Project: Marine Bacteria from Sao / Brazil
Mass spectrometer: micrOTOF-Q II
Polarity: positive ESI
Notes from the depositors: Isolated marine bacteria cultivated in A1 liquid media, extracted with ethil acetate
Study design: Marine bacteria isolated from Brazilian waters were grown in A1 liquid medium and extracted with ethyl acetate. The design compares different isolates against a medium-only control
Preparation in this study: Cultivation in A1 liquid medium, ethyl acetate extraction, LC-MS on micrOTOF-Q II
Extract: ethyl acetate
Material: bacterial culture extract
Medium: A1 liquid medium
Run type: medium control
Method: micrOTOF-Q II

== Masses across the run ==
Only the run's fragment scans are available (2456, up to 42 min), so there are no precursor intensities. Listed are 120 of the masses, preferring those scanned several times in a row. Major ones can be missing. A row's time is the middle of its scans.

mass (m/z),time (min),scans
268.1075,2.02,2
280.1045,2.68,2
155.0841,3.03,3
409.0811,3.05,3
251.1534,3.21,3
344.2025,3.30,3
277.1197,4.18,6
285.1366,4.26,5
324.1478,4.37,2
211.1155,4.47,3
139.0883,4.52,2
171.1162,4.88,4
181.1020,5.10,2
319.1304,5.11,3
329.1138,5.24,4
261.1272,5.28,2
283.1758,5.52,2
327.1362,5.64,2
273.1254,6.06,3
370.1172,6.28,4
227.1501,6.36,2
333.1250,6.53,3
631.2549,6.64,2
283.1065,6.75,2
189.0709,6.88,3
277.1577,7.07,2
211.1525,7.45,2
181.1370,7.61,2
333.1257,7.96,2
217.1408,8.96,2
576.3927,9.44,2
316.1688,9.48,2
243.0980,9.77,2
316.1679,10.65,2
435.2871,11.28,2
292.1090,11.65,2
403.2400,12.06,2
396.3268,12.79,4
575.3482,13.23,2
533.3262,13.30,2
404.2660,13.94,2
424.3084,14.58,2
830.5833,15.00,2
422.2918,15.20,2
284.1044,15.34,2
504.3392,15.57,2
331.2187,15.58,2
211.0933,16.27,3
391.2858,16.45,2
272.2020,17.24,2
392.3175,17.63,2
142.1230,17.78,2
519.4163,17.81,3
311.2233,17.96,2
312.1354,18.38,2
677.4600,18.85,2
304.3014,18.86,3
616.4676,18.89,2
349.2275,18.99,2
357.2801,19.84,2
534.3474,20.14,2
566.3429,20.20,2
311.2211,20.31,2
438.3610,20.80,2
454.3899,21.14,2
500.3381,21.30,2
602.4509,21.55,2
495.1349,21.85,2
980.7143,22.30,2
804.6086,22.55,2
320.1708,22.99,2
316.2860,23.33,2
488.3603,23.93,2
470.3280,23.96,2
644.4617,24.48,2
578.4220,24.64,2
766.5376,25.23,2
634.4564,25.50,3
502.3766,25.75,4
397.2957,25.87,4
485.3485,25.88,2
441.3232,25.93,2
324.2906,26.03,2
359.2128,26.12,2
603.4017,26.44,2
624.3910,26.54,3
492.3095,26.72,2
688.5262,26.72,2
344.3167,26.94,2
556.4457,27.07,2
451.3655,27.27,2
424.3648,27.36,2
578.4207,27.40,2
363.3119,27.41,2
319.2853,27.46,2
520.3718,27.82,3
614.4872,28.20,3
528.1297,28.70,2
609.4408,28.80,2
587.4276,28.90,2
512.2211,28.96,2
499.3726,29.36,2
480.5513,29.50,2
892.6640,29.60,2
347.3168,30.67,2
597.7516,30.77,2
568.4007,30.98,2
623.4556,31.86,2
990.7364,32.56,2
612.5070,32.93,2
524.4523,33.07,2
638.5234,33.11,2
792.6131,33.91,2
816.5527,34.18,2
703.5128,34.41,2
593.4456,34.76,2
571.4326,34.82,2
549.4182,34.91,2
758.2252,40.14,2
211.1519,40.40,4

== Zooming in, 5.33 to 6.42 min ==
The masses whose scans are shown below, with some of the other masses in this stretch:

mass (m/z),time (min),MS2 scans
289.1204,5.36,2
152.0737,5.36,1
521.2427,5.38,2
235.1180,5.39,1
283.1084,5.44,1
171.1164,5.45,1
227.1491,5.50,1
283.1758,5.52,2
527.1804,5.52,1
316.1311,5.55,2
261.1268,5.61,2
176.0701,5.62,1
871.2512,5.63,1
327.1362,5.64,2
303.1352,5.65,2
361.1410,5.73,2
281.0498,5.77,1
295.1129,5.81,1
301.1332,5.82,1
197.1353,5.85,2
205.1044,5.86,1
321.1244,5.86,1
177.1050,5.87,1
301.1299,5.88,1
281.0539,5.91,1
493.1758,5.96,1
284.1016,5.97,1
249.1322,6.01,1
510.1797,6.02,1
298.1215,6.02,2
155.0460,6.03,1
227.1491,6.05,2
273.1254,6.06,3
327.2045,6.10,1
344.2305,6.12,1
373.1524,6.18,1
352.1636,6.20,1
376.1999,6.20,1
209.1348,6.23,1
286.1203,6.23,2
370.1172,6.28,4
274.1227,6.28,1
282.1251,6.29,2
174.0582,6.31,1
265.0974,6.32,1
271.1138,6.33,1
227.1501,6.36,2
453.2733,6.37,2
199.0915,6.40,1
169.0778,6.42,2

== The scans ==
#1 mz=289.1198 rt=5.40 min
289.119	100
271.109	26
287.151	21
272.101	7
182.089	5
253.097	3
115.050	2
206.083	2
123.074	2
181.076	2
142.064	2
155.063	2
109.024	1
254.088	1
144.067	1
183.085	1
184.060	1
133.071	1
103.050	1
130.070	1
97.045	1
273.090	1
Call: Tentative composition C15H17N2O4+.

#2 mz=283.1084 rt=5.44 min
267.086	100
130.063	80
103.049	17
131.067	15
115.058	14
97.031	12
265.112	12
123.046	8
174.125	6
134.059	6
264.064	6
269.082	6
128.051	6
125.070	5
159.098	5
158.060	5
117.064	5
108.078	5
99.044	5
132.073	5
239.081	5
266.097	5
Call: Small ions: 117.064 C4H9N2O2+, 103.049 C3H7N2O2+.

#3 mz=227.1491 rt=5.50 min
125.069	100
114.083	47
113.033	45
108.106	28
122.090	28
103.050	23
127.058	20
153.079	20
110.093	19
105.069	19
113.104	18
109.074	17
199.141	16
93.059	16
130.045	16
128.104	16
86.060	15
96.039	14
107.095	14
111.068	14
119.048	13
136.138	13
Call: Small ions: 113.033 C4H5N2O2+, 86.060 C4H8NO+.

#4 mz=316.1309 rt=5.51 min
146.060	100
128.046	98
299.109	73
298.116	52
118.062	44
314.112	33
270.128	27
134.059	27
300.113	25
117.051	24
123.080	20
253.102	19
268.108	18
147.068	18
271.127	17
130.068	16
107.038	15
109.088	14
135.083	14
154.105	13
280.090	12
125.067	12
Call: Tentative composition C16H18N3O4+.
Peak assignments:
- 123.080 = C8H11O+
- 128.046 = C4H6N3O2+
- 134.059 = C8H8NO+
- 146.060 = C9H8NO+
- 268.108 = C15H14N3O2+ loss of CH4O2
- 298.116 = C16H16N3O3+ loss of H2O

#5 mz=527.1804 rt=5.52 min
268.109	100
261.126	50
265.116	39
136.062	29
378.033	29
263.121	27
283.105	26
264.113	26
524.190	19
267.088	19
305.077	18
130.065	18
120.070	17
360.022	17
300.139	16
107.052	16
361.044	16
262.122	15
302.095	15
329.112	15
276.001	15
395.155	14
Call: Small ions: 130.065 C9H8N+.

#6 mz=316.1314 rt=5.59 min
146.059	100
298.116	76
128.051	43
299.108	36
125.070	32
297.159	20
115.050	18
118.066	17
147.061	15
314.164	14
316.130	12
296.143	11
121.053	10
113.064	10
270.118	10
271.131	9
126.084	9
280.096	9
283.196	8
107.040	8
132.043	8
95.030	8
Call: Likely formula C16H17N3O4 ([M+H]+, ion C16H18N3O4+).
Peak assignments:
- 115.050 = C4H7N2O2+
- 118.066 = C8H8N+
- 125.070 = C6H9N2O+
- 132.043 = C8H6NO+
- 146.059 = C9H8NO+
- 298.116 = C16H16N3O3+ loss of H2O
- 316.130 = precursor
Chance of each structure for C16H17N3O4 [M+H]+:
- Asperochramide D, O=C1NC(CC2(O)C(=O)Nc3ccccc32)C(=O)N2CCCC12, p=14%
- other, p=86%

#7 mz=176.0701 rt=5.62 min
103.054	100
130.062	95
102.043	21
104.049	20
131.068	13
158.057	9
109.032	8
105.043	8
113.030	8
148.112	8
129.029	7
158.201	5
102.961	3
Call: Small ions: 104.049 C7H6N+, 103.054 C8H7+.

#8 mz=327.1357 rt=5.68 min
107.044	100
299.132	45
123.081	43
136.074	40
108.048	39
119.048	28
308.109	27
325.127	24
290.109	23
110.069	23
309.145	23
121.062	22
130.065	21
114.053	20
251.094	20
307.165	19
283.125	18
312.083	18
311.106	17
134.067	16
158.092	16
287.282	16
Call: Tentative composition C18H19N2O4+. Much of the strong signal is not assigned to this ion.

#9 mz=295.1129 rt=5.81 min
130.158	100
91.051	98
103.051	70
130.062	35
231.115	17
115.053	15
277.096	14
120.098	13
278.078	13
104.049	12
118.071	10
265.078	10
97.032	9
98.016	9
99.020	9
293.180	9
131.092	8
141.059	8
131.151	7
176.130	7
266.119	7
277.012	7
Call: Small ions: 104.049 C7H6N+.

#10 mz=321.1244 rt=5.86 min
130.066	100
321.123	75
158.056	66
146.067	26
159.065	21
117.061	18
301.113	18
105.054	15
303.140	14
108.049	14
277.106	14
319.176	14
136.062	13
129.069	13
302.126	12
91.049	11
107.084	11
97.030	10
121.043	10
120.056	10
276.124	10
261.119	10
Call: Small ions: 105.054 C4H9O3+.

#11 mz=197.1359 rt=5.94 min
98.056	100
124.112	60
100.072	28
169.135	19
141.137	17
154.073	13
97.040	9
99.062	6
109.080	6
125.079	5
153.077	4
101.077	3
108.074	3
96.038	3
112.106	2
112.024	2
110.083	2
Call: Small ions: 141.137 C8H17N2+.

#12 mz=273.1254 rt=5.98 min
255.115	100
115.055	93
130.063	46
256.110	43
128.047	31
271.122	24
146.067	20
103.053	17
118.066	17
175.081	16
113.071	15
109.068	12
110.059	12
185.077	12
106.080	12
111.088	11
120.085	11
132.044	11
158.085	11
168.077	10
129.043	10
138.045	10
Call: Tentative composition C15H17N2O3+.
Peak assignments:
- 103.053 = C8H7+
- 110.059 = C6H8NO+
- 113.071 = C5H9N2O+
- 115.055 = C9H7+
- 118.066 = C8H8N+
- 128.047 = C9H6N+
- 129.043 = C8H5N2+
- 130.063 = C9H8N+
- 132.044 = C8H6NO+

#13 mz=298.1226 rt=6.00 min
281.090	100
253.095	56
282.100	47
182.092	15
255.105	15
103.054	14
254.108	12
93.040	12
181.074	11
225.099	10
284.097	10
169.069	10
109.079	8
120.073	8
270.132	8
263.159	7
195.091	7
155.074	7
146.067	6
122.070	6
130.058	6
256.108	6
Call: Small ions: 103.054 C8H7+. Tentative formulas, best first: C14H21NO4P+, score 0.35.

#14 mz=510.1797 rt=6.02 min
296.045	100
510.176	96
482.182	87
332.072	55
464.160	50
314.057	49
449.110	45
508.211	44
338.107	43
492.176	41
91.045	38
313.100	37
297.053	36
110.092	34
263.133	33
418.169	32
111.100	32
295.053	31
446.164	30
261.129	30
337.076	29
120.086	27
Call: Neutral losses: CO to 482.182.

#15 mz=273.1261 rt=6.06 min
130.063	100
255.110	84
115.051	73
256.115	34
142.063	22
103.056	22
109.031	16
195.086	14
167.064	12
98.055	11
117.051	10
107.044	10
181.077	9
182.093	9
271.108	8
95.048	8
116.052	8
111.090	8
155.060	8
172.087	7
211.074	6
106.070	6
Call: Tentative composition C15H17N2O3+.
Peak assignments:
- 95.048 = C6H7O+
- 107.044 = C2H7N2O3+
- 111.090 = C6H11N2+
- 142.063 = C10H8N+
- 155.060 = C10H7N2+
- 181.077 = C12H9N2+ loss of C3H8O3
- 211.074 = C14H11O2+ loss of CH6N2O
- 255.110 = C15H15N2O2+ loss of H2O

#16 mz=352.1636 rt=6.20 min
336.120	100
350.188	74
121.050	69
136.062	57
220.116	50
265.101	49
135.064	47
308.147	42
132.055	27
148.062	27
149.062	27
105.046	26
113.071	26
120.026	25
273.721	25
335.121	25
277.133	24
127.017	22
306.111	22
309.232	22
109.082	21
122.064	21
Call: Neutral losses: C5H8O4 to 220.116. Small ions: 113.071 C5H9N2O+.

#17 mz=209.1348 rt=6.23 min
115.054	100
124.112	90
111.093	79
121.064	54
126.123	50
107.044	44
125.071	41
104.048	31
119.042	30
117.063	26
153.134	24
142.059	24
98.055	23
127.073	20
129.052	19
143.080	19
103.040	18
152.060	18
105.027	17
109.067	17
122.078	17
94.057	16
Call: No confident match or formula.

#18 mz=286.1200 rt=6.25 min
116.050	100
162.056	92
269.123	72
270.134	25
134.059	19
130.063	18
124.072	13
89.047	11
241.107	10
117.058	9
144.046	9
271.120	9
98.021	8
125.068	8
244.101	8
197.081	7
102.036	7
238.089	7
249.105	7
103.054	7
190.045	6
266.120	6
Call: Small ions: 116.050 C8H6N+, 103.054 C8H7+.

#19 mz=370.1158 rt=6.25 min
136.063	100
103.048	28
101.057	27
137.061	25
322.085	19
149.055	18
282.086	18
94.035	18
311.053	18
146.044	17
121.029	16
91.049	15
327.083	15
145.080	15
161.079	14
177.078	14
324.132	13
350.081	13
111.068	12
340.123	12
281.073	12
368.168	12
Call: Small ions: 103.048 C3H7N2O2+.

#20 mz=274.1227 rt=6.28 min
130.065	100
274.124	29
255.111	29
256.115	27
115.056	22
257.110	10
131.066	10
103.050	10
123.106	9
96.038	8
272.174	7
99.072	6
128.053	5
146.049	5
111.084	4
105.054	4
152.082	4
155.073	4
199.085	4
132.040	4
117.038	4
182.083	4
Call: Small ions: 130.065 C9H8N+. Tentative formulas, best first: C11H20N3O3S+, score 0.21.

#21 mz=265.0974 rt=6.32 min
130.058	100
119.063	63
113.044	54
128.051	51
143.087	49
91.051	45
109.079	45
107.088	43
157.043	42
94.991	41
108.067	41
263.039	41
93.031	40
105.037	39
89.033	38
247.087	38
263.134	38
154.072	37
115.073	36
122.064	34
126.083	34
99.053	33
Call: Tentative composition C16H13N2O2+. This ion alone may not settle the call.

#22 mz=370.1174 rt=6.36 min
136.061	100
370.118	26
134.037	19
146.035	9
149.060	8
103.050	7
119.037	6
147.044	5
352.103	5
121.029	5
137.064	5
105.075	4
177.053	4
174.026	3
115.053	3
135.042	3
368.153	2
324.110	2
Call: Not annotated.

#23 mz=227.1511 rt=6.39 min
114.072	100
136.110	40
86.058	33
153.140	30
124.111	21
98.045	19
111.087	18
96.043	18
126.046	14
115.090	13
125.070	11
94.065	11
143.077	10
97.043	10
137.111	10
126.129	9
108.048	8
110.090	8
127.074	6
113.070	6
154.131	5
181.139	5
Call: Small ions: 94.065 C6H8N+.

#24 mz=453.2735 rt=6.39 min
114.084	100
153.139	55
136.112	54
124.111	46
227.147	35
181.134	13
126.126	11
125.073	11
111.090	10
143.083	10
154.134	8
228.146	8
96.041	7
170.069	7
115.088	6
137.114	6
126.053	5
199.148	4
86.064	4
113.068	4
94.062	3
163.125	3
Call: Small ions: 153.139 C9H17N2+, 136.112 C9H14N+, 126.126 C8H16N+.

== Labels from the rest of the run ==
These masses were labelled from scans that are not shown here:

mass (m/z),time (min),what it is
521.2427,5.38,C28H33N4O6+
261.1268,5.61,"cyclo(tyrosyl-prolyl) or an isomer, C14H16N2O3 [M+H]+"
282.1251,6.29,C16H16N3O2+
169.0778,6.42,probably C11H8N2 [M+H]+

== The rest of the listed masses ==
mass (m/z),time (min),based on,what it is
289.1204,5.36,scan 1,tentatively C15H17N2O4+
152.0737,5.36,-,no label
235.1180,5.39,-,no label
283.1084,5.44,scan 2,no label
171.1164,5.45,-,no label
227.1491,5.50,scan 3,no label
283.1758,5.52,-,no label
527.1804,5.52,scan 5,no label
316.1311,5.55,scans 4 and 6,probably C16H17N3O4 [M+H]+
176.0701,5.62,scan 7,no label
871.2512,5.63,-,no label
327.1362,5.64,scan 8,tentatively C18H19N2O4+ (the spectrum may be mixed)
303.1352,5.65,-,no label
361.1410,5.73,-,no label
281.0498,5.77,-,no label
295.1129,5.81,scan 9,no label
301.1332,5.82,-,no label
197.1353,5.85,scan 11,no label
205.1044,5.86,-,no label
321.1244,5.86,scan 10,no label
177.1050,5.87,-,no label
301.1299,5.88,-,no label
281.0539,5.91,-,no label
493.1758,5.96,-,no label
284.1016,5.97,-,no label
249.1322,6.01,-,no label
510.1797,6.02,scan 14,no label
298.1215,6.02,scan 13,no label
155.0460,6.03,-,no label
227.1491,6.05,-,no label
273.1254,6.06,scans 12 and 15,tentatively C15H17N2O3+
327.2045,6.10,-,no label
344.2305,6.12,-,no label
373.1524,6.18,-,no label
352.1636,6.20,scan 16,no label
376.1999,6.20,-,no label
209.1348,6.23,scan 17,no label
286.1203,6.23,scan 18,no label
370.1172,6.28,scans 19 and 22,no label
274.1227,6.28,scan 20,no label
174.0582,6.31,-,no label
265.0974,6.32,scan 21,tentatively C16H13N2O2+
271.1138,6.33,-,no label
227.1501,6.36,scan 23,no label
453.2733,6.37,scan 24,no label
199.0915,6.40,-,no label